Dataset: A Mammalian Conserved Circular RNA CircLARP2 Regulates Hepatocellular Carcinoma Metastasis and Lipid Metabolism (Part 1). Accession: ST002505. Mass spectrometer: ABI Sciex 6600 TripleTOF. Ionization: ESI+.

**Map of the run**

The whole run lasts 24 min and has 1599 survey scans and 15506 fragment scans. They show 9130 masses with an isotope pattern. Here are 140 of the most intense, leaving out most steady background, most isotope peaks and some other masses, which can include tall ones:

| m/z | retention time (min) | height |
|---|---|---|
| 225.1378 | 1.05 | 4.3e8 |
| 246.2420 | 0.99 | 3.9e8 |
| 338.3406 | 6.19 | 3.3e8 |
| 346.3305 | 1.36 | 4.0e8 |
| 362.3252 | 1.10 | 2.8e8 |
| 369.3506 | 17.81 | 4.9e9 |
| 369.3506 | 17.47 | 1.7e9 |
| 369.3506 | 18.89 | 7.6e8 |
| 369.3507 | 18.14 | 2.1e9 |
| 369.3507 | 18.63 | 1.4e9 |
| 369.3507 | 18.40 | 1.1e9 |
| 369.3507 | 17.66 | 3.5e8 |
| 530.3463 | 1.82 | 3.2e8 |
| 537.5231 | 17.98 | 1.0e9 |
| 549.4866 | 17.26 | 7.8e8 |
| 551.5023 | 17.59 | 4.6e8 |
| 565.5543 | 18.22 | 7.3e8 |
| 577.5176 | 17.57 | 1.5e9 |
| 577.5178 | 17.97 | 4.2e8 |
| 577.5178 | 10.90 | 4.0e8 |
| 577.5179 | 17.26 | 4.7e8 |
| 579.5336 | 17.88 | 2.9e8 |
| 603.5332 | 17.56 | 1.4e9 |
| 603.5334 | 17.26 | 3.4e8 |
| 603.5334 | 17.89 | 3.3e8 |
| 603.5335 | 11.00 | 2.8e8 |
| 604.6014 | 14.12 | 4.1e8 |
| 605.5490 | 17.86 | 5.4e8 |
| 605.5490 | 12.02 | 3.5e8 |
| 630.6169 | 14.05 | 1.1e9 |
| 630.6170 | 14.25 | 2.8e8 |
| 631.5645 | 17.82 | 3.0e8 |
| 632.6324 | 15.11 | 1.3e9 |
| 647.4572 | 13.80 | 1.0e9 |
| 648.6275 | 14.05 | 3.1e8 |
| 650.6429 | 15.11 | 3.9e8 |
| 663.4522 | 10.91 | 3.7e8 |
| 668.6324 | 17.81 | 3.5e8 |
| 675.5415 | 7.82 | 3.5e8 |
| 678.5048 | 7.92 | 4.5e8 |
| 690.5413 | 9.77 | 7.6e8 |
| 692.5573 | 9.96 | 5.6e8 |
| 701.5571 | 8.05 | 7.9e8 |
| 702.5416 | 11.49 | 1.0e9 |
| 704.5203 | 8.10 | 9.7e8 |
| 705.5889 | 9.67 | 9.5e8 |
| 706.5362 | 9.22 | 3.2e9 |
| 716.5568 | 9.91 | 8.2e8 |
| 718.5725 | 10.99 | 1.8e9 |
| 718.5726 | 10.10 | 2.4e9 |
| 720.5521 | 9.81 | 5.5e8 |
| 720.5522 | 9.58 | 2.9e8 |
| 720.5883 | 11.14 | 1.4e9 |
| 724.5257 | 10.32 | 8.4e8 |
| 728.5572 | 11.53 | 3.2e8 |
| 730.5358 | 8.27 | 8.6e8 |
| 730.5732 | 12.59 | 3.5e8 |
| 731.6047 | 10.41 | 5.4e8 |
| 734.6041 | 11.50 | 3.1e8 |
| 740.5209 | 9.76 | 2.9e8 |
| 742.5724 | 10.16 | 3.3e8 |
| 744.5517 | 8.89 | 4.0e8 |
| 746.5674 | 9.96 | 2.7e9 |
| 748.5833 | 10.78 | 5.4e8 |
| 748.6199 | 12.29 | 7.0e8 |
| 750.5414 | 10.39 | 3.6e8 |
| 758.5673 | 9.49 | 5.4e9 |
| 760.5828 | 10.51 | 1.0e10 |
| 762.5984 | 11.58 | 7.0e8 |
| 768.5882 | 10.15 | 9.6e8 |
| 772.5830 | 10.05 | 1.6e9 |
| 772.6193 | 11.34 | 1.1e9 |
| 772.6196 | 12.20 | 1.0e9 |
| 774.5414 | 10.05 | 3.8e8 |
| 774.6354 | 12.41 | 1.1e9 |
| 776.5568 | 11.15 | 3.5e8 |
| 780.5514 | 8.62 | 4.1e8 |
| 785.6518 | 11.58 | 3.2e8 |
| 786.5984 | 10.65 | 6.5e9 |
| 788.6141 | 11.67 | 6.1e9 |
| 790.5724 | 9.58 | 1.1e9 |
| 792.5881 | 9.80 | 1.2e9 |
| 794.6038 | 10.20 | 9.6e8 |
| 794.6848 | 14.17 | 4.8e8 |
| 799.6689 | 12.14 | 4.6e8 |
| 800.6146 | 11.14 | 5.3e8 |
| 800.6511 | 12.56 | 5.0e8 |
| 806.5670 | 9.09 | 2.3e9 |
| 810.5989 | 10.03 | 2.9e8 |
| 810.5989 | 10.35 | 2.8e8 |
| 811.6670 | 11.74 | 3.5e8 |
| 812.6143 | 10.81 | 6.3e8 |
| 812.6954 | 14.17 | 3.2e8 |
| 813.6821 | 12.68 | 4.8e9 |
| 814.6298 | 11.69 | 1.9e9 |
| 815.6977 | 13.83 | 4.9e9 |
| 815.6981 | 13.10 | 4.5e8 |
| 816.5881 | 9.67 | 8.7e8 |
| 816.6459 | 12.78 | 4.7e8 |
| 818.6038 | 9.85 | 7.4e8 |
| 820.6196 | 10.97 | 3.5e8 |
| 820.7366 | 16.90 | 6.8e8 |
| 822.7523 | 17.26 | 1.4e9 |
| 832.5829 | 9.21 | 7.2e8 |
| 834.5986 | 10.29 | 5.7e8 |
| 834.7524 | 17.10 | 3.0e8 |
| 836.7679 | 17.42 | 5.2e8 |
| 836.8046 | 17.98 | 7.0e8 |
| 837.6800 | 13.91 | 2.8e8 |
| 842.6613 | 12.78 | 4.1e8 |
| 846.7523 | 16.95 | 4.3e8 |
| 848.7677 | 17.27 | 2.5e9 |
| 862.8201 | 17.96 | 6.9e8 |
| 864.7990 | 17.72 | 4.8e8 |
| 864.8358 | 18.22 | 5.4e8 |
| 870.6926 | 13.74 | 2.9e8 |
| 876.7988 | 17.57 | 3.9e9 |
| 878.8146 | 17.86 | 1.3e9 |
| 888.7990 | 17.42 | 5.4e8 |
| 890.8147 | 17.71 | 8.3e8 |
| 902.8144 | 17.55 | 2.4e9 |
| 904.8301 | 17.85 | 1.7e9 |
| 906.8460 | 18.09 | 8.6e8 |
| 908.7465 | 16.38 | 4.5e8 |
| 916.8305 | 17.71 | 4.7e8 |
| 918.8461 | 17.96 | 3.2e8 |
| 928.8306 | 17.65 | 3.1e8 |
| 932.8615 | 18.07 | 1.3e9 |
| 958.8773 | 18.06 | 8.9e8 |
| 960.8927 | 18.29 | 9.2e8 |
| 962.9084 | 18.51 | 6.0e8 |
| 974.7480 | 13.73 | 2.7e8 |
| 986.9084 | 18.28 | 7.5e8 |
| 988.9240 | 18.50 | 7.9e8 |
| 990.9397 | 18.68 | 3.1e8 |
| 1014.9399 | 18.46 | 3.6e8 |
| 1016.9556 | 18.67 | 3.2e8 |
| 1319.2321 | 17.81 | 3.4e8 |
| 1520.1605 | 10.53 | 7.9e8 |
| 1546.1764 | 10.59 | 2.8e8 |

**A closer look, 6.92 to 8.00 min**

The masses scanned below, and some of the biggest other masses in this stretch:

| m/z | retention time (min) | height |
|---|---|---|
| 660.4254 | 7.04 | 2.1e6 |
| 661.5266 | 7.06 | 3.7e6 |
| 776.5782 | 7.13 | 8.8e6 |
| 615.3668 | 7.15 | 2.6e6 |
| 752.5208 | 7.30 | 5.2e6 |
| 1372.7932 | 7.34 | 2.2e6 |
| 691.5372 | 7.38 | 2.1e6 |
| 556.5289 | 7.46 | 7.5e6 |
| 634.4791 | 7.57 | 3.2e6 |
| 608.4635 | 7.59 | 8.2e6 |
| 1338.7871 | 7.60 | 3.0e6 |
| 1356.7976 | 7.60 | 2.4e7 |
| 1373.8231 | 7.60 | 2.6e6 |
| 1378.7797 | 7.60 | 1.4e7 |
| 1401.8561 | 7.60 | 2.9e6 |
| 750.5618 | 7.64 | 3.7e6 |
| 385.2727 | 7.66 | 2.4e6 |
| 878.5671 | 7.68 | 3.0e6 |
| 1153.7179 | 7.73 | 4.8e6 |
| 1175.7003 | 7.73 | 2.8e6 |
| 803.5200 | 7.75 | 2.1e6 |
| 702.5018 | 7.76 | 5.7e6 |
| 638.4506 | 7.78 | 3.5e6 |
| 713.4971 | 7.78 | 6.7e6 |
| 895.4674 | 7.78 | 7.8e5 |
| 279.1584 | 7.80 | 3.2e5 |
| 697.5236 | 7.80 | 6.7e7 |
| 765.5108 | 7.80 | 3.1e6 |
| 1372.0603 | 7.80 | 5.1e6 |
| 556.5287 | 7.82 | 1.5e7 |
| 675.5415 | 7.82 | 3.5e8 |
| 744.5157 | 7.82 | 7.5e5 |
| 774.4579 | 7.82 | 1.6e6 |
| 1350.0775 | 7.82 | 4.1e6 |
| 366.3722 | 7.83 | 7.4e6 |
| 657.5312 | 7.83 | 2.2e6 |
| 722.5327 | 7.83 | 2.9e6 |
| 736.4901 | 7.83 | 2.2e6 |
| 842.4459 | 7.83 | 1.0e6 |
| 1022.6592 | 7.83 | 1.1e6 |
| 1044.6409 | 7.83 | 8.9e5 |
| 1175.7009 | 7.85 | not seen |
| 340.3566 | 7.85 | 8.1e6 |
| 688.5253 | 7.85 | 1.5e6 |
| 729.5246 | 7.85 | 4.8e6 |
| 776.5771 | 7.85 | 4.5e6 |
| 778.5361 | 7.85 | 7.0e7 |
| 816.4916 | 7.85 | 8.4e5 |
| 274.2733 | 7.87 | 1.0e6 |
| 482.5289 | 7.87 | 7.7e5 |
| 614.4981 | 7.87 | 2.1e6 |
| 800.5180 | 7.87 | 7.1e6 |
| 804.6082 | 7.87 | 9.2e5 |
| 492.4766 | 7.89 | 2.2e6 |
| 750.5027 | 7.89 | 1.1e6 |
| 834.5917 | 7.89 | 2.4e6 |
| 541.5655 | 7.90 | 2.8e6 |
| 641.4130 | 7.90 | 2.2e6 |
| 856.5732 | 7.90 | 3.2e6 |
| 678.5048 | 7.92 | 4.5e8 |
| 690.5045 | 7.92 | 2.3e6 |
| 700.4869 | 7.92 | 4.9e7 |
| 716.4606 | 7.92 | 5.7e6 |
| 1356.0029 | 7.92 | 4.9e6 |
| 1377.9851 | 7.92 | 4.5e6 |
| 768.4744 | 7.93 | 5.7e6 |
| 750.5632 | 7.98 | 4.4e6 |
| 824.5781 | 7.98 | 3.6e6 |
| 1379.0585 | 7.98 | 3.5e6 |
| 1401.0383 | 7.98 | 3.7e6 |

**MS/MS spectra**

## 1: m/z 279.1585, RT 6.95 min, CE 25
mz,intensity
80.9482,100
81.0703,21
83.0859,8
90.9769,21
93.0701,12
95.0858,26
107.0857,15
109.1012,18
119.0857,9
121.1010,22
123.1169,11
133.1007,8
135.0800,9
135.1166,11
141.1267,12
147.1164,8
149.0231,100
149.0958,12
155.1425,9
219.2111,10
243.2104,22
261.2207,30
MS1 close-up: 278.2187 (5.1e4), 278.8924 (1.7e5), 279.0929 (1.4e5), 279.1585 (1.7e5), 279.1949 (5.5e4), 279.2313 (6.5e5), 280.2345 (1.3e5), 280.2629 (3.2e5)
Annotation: Composition C16H23O4+; not identified further.
Fragment ions: 155.1425 C10H19O+; 149.0958 C10H13O+; 149.0231 C8H5O3+; 147.1164 C11H15+; 141.1267 C9H17O+; 135.1166 C10H15+; 135.0800 C9H11O+; 133.1007 C10H13+; 123.1169 C9H15+; 121.1010 C9H13+; 119.0857 C9H11+; 109.1012 C8H13+; 107.0857 C8H11+; 95.0858 C7H11+; 93.0701 C7H9+; 83.0859 C6H11+; 81.0703 C6H9+

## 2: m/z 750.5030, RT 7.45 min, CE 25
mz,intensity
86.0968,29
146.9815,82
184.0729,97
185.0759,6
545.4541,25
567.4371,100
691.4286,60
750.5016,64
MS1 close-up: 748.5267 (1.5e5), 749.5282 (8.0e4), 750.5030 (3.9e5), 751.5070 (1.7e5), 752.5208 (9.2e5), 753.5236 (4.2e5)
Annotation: Composition C40H74NNaO8P+; not identified further.
Fragment ions: 750.5016 C40H74NNaO8P+ (precursor); 545.4541 C33H62NaO4+; 146.9815 C2H5NaO4P+; 86.0968 C5H12N+

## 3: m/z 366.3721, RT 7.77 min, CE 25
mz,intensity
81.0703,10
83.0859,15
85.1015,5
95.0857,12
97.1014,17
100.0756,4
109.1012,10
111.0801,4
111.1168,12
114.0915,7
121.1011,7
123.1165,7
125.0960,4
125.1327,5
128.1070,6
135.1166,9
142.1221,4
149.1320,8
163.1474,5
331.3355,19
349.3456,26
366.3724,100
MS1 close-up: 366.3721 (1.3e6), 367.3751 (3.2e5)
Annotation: Composition C24H48NO+; not identified further.
Fragment ions: 366.3724 C24H48NO+ (precursor); 331.3355 C24H43+ loss of H2O + NH3; 163.1474 C12H19+; 149.1320 C11H17+; 142.1221 C8H16NO+; 135.1166 C10H15+; 128.1070 C7H14NO+; 125.1327 C9H17+; 125.0960 C8H13O+; 123.1165 C9H15+; 121.1011 C9H13+; 114.0915 C6H12NO+; 111.1168 C8H15+; 111.0801 C7H11O+; 109.1012 C8H13+; 100.0756 C5H10NO+; 97.1014 C7H13+; 95.0857 C7H11+; 85.1015 C6H13+; 83.0859 C6H11+; 81.0703 C6H9+

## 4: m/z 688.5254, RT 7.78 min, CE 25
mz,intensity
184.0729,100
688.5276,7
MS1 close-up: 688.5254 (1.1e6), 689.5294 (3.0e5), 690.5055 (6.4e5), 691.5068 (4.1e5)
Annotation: ether phosphatidylcholine; PC O-30:2; C38H74NO7P; [M+H]+.
Fragment ions: 688.5276 C38H75NO7P+ (precursor); 184.0729 C5H15NO4P+

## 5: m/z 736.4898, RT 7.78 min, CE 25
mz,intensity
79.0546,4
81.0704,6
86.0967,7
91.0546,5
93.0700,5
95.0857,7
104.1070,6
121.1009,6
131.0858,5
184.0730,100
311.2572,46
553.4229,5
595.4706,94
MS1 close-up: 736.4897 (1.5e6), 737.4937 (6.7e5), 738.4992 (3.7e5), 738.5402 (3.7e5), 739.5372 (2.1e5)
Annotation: Composition C41H71NO8P+; not identified further.

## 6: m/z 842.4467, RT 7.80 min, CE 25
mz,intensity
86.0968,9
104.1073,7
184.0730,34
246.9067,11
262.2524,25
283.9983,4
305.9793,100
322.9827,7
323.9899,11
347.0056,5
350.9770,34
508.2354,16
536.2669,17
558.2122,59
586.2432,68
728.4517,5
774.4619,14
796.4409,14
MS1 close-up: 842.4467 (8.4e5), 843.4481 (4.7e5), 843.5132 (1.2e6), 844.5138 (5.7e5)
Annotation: Fragments with one fitting formula: 104.1073 C5H14NO+, 86.0968 C5H12N+.

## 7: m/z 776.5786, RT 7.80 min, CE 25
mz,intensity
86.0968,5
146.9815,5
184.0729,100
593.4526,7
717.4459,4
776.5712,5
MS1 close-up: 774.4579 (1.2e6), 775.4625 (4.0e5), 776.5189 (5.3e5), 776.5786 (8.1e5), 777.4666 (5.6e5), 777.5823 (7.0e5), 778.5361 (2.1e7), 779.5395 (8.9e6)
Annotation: Likely the lipid PC 34:1;O (C42H82NO9P, [M+H]+).
Fragment ions: 593.4526 C32H66O7P+; 184.0729 C5H15NO4P+; 86.0968 C5H12N+

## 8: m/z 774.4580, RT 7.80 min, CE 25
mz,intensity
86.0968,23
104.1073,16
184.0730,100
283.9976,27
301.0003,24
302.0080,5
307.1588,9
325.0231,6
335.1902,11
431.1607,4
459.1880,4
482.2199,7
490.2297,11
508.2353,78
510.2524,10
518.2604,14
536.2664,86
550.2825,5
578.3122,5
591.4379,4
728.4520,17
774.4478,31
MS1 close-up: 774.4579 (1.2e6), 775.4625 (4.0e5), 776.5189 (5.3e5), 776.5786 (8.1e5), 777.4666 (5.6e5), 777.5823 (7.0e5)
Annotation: Fragments with one fitting formula: 104.1073 C5H14NO+, 86.0968 C5H12N+. Possible markers: 104.1073 (choline).

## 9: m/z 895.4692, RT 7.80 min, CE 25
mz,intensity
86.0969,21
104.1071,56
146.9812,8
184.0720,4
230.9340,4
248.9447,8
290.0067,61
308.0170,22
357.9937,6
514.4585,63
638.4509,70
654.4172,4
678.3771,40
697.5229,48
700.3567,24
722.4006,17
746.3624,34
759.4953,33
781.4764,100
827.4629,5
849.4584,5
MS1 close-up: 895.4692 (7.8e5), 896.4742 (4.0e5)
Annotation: Fragments with one fitting formula: 104.1071 C5H14NO+, 86.0969 C5H12N+. Possible markers: 104.1071 (choline).

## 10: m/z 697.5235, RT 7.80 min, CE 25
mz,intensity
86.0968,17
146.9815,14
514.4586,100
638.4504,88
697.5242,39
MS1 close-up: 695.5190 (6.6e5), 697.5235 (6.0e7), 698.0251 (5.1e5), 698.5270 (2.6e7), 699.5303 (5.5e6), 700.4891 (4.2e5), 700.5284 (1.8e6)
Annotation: Lipid SM 32:1;O2 (C37H75N2O6P, [M+Na]+); chains and positions are not fixed.
Fragment ions: 697.5242 C37H75N2NaO6P+ (precursor); 638.4504 C34H66NNaO6P+ loss of C3H9N; 514.4586 C32H61NNaO2+; 146.9815 C2H5NaO4P+; 86.0968 C5H12N+

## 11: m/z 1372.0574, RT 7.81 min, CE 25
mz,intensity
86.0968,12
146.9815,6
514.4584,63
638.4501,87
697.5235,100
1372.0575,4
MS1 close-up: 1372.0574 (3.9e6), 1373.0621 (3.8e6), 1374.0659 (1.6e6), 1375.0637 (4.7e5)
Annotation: Elutes with scan 10, and the two masses fit one molecule, C37H75N2O6P, as [M+Na]+ there and [2M+Na]+ here. So this ion is probably C74H150N4NaO12P2+.

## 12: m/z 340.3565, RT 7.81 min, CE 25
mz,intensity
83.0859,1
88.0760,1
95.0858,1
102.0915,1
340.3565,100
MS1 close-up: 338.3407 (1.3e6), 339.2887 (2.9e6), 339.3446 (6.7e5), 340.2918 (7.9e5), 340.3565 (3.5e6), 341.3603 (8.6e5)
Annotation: C22H46NO+; most likely C22H45NO as [M+H]+. No structure assigned.
Ranked candidates for C22H45NO [M+H]+: Docosanamide, CCCCCCCCCCCCCCCCCCCCCC(N)=O 0.44; something else 0.56
Fragment ions: 340.3565 C22H46NO+ (precursor); 102.0915 C5H12NO+; 95.0858 C7H11+; 88.0760 C4H10NO+; 83.0859 C6H11+

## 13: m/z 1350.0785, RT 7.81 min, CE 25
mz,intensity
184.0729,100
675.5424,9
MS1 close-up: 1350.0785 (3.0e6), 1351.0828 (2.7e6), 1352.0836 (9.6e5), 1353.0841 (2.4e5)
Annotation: Likely the lipid SM 32:1;O2 (C37H75N2O6P, [2M+H]+). Another ion of the same compound would help confirm this.
Fragment ions: 184.0729 C5H15NO4P+

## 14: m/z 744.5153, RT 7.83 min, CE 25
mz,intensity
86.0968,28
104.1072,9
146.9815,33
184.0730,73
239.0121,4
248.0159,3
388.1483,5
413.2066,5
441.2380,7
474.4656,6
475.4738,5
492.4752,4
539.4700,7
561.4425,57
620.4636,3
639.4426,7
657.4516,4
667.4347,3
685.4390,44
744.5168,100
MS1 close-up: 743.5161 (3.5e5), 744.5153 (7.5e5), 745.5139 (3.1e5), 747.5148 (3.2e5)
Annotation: Composition C38H76NNaO9P+; not identified further. Another ion of the same compound would help confirm this.
Fragment ions: 744.5168 C38H76NNaO9P+ (precursor); 657.4516 C36H66O8P+; 492.4752 C30H63NNaO2+; 474.4656 C30H61NNaO+; 441.2380 C21H39NaO6P+; 413.2066 C19H35NaO6P+; 146.9815 C2H5NaO4P+; 104.1072 C5H14NO+; 86.0968 C5H12N+

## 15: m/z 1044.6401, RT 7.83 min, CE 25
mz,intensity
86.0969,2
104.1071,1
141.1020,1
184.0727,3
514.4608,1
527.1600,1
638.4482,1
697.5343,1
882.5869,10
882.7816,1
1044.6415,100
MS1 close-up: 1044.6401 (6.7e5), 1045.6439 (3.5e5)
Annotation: [M+Na]+ of C52H95NO18; a weak lead is iGb3Cer d18:0/16:2, CCCC=CCC=CCCCCCCCC(=O)NC(COC1OC(CO)C(OC2OC(CO)C(O)C(OC3OC(CO)C(O)C(O)C3O)C2O)C(O)C1O)C(O)CCCCCCCCCCCCCCC or something close to it. Another ion of the same compound would help confirm this.
Fragment ions: 1044.6415 C52H95NNaO18+ (precursor); 638.4482 C32H64NO11+; 104.1071 C5H14NO+; 86.0969 C5H12N+

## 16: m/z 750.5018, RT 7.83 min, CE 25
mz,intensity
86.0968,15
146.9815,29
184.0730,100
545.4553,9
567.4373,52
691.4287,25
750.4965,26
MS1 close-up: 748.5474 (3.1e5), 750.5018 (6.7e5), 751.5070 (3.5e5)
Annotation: Composition C40H74NNaO8P+; not identified further. Likely class: Glycerophospholipids.
Fragment ions: 750.4965 C40H74NNaO8P+ (precursor); 146.9815 C2H5NaO4P+; 86.0968 C5H12N+

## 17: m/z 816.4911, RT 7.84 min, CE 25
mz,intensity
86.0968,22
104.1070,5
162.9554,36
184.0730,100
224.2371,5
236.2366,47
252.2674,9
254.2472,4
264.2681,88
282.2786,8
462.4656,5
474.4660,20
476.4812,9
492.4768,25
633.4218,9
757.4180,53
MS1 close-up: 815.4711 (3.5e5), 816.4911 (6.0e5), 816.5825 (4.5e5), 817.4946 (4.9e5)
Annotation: Likely the lipid PC 36:6 (C44H76NO8P, [M+K]+). Another ion of the same compound would help confirm this.
Fragment ions: 492.4768 C32H62NO2+; 474.4660 C32H60NO+; 282.2786 C18H36NO+; 264.2681 C18H34N+; 254.2472 C16H32NO+; 236.2366 C16H30N+; 224.2371 C15H30N+; 162.9554 C2H5KO4P+; 104.1070 C5H14NO+; 86.0968 C5H12N+

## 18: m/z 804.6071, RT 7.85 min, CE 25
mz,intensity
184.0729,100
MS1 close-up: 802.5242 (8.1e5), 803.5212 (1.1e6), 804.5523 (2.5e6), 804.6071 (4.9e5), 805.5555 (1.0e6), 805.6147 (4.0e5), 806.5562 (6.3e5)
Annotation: C44H87NO9P+; most likely C44H86NO9P as [M+H]+. No structure assigned. Likely class: Glycerophospholipids. The spectrum may be mixed.
Fragment ions: 184.0729 C5H15NO4P+

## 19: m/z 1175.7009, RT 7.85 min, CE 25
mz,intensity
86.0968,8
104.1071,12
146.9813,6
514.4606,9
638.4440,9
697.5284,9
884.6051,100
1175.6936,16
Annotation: [M+Na]+ of C57H104N2O21; a weak lead is CCCCCCCCCCC=CC(O)C(COC1OC(CO)C(OC2OC(CO)C(O)C(OC3(C(=O)O)CC(O)C(NC(C)=O)C(C(O)C(O)CO)O3)C2O)C(O)C1O)NC(=O)CCCCCCCCCCCCCCCCCC or something close to it. This scan alone may not settle the call.
Fragment ions: 1175.6936 C57H104N2NaO21+ (precursor); 884.6051 C46H87NNaO13+; 104.1071 C5H14NO+; 86.0968 C5H12N+

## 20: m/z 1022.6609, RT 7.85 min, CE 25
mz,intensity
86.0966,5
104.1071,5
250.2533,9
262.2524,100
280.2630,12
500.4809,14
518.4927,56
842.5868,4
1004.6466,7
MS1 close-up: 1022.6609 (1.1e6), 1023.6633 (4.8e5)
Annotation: Comes out with scan 15, and the two masses fit one molecule, C52H95NO18, as [M+Na]+ there and [M+H]+ here. So this ion is probably C52H96NO18+.
Ranked candidates for C52H95NO18 [M+H]+: CCCCCCCCCC=CCCC=CC(O)C(COC1OC(CO)C(OC2OC(CO)C(OC3OC(CO)C(O)C(O)C3O)C(O)C2O)C(O)C1O)NC(=O)CCCCCCCCCCCCCCC 0.10; something else 0.90
Fragment ions: 842.5868 C42H84NO15+; 518.4927 C34H64NO2+; 280.2630 C18H34NO+; 262.2524 C18H32N+; 250.2533 C17H32N+; 104.1071 C5H14NO+; 86.0966 C5H12N+

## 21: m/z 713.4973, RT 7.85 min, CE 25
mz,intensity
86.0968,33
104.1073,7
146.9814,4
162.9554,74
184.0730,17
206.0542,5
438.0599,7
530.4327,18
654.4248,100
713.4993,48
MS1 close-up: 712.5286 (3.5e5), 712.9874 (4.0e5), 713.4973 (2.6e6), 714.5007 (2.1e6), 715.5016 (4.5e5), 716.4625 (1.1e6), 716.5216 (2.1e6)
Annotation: Appears at about the same time as scan 10, and together they fit one molecule, C37H75N2O6P, as [M+Na]+ there and [M+K]+ here. Likely the lipid SM 32:1;O2 (C37H75N2O6P, [M+K]+). Another ion of the same compound would help confirm this.
Fragment ions: 713.4993 C37H75KN2O6P+ (precursor); 654.4248 C34H66KNO6P+ loss of C3H9N; 162.9554 C2H5KO4P+; 104.1073 C5H14NO+; 86.0968 C5H12N+

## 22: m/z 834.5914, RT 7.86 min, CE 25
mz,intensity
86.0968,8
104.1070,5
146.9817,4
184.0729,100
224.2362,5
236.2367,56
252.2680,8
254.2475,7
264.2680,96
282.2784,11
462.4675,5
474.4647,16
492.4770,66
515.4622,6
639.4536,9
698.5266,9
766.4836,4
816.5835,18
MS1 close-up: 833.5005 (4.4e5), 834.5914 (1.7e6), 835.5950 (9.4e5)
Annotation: Neutral losses: H2O to 816.5835. Fragments with one fitting formula: 104.1070 C5H14NO+, 86.0968 C5H12N+.

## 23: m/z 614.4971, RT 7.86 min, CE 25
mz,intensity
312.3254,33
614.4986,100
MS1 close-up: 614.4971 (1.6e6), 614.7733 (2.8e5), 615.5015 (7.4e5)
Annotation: Candidate ion formulas, none certain: C35H68NO7+ 0.84.

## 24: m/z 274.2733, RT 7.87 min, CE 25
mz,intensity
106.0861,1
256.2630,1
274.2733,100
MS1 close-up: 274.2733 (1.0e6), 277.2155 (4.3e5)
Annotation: Composition C16H36NO2+; not identified further. This scan alone may not settle the call.
Fragment ions: 274.2733 C16H36NO2+ (precursor); 256.2630 C16H34NO+ loss of H2O; 106.0861 C4H12NO2+

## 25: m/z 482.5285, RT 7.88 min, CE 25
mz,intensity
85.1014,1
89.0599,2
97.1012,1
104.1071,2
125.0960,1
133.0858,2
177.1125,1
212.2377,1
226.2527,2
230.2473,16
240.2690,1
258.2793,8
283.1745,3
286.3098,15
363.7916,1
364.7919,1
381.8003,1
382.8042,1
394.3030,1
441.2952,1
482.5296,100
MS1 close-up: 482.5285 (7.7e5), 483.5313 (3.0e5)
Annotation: Fragments with one fitting formula: 133.0858 C6H13O3+, 125.0960 C8H13O+, 104.1071 C5H14NO+, 89.0599 C4H9O2+, 85.1014 C6H13+.

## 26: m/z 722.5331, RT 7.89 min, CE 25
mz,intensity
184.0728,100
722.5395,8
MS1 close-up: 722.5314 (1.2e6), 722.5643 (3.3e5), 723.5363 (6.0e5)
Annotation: Tentatively the lipid PC 30:0;O (C38H76NO9P, [M+H]+).
Fragment ions: 722.5395 C38H77NO9P+ (precursor); 184.0728 C5H15NO4P+

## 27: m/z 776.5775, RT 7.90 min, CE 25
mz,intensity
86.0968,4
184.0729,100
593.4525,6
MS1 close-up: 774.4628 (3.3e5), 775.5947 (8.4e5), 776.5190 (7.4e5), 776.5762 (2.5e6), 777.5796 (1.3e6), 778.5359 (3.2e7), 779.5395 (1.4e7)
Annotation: Likely the lipid PC 34:1;O (C42H82NO9P, [M+H]+).
Fragment ions: 593.4525 C32H66O7P+; 184.0729 C5H15NO4P+; 86.0968 C5H12N+

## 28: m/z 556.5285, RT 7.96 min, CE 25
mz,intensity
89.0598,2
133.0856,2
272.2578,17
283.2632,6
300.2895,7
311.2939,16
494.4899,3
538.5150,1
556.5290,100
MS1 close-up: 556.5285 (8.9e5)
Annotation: Best ion formula, uncertain: C34H70NO4+. This scan alone may not settle the call.
Fragment ions: 556.5290 C34H70NO4+ (precursor); 311.2939 C20H39O2+; 300.2895 C18H38NO2+; 283.2632 C18H35O2+; 272.2578 C16H34NO2+

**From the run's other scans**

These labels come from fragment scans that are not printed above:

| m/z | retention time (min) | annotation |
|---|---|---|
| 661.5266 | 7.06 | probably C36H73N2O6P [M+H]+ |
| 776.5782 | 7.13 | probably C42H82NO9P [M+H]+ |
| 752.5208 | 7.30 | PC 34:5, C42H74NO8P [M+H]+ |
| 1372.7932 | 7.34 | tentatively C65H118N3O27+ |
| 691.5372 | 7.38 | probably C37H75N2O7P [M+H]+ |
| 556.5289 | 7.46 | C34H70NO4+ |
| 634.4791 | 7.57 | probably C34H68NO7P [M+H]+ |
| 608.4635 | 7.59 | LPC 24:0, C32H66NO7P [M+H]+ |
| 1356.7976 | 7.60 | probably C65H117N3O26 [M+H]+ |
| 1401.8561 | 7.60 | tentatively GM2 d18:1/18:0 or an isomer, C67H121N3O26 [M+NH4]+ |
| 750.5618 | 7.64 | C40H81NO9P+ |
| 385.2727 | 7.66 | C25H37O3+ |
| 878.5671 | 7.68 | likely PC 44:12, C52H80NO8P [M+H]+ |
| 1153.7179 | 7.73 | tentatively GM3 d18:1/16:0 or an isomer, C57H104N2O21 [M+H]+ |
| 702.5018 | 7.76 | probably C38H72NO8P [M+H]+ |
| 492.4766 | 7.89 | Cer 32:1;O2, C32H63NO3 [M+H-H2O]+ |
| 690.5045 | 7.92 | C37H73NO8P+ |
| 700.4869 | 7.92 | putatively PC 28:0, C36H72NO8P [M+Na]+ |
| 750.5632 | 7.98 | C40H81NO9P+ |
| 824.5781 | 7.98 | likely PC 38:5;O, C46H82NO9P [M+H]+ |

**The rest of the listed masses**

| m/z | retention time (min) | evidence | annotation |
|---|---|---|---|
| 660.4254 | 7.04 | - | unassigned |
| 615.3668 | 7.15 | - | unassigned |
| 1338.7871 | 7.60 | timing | probably [M+H-H2O]+ of the molecule that gives 1356.7976 (C65H117N3O26) |
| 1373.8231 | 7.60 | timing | probably [M+NH4]+ of the molecule that gives 1356.7976 (C65H117N3O26) |
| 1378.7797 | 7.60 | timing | probably [M+Na]+ of the molecule that gives 1356.7976 (C65H117N3O26) |
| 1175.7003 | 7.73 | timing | probably [M+Na]+ of the molecule that gives 1153.7179 (tentatively GM3 d18:1/16:0 or an isomer) |
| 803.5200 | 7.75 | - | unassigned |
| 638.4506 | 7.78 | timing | probably an in-source fragment of the molecule that gives 697.5236 (SM 32:1;O2) |
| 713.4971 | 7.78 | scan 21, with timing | probably [M+K]+ of the molecule that gives 697.5236 (SM 32:1;O2) |
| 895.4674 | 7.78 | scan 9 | unassigned |
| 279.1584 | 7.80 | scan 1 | C16H23O4+ |
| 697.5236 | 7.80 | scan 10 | SM 32:1;O2, C37H75N2O6P [M+Na]+ |
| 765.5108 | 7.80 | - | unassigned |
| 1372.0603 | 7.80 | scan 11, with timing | probably [2M+Na]+ of the molecule that gives 697.5236 (SM 32:1;O2) |
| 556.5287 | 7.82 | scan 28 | tentatively C34H70NO4+ |
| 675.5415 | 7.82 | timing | probably [M+H]+ of the molecule that gives 697.5236 (SM 32:1;O2) |
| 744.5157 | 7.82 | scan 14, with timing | probably [M+Na]+ of the molecule that gives 722.5327 (tentatively PC 30:0;O) |
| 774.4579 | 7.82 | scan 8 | unassigned |
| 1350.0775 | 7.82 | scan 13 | likely SM 32:1;O2, C37H75N2O6P [2M+H]+ |
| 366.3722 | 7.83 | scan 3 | C24H48NO+ |
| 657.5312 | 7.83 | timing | probably [M+H-H2O]+ of the molecule that gives 1350.0775 (likely SM 32:1;O2) |
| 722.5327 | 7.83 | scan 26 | tentatively PC 30:0;O, C38H76NO9P [M+H]+ |
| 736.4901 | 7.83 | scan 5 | probably C41H71NO8P+ |
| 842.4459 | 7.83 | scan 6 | unassigned |
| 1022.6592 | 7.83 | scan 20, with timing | probably [M+H]+ of the molecule that gives 1044.6409 (tentatively iGb3Cer d18:0/16:2 or an isomer) |
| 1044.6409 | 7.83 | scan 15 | tentatively iGb3Cer d18:0/16:2 or an isomer, C52H95NO18 [M+Na]+ |
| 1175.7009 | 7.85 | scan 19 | tentatively CCCCCCCCCCC=CC(O)C(COC1OC(CO)C(OC2OC(CO)C(O)C(OC3(C(=O)O)CC(O)C(NC(C)=O)C(C(O)C(O)CO)O3)C2O)C(O)C1O)NC(=O)CCCCCCCCCCCCCCCCCC or an isomer, C57H104N2O21 [M+Na]+ (not in the survey scan, so doubtful) |
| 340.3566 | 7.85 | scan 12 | probably C22H45NO [M+H]+ |
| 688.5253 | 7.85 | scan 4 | PC O-30:2, C38H74NO7P [M+H]+ |
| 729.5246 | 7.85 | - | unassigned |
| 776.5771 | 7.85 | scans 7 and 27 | likely PC 34:1;O, C42H82NO9P [M+H]+ |
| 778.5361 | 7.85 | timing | probably [M+H]+ of the molecule that gives 816.4916 (likely PC 36:6) |
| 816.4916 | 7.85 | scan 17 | likely PC 36:6, C44H76NO8P [M+K]+ |
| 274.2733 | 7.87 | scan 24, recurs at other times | probably C16H36NO2+ (perhaps background, or a peak's tail) |
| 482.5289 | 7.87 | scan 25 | unassigned |
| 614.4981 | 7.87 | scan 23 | unassigned |
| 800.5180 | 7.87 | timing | probably [M+Na]+ of the molecule that gives 816.4916 (likely PC 36:6) |
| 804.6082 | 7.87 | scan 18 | probably C44H86NO9P [M+H]+ (the spectrum may be mixed) |
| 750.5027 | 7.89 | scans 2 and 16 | C40H74NNaO8P+ |
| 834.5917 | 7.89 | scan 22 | unassigned |
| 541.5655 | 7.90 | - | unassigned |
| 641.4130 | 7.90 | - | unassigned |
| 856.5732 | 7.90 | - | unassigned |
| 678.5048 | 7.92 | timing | probably [M+H]+ of the molecule that gives 700.4869 (putatively PC 28:0) |
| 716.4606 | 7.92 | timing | probably [M+K]+ of the molecule that gives 700.4869 (putatively PC 28:0) |
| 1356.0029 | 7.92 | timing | probably [2M+H]+ of the molecule that gives 700.4869 (putatively PC 28:0) |
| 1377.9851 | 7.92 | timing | probably [2M+Na]+ of the molecule that gives 700.4869 (putatively PC 28:0) |
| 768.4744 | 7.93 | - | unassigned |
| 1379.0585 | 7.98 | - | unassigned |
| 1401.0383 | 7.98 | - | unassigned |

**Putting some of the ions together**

- At 7.60 min, 4 masses probably come from one molecule, C65H117N3O26: 1356.7976 [M+H]+, 1378.7797 [M+Na]+, 1373.8231 [M+NH4]+ and 1338.7871 [M+H-H2O]+.
- At 7.73 min, 2 masses probably come from one molecule, tentatively GM3 d18:1/16:0 or an isomer (C57H104N2O21): 1153.7179 [M+H]+ and 1175.7003 [M+Na]+.
- At 7.80 min, 5 masses probably come from one molecule, SM 32:1;O2 (C37H75N2O6P): 697.5236 [M+Na]+, 675.5415 [M+H]+, 713.4971 [M+K]+, 1372.0603 [2M+Na]+ and 638.4506 fragment.
- At 7.82 min, 2 masses probably come from one molecule, likely SM 32:1;O2 (C37H75N2O6P): 1350.0775 [2M+H]+ and 657.5312 [M+H-H2O]+.
- At 7.83 min, 2 masses probably come from one molecule, tentatively PC 30:0;O (C38H76NO9P): 722.5327 [M+H]+ and 744.5157 [M+Na]+.
- At 7.83 min, 2 masses probably come from one molecule, tentatively iGb3Cer d18:0/16:2 or an isomer (C52H95NO18): 1044.6409 [M+Na]+ and 1022.6592 [M+H]+.
- At 7.85 min, 3 masses probably come from one molecule, likely PC 36:6 (C44H76NO8P): 816.4916 [M+K]+, 778.5361 [M+H]+ and 800.5180 [M+Na]+.
- At 7.92 min, 5 masses probably come from one molecule, putatively PC 28:0 (C36H72NO8P): 700.4869 [M+Na]+, 678.5048 [M+H]+, 716.4606 [M+K]+, 1356.0029 [2M+H]+ and 1377.9851 [2M+Na]+.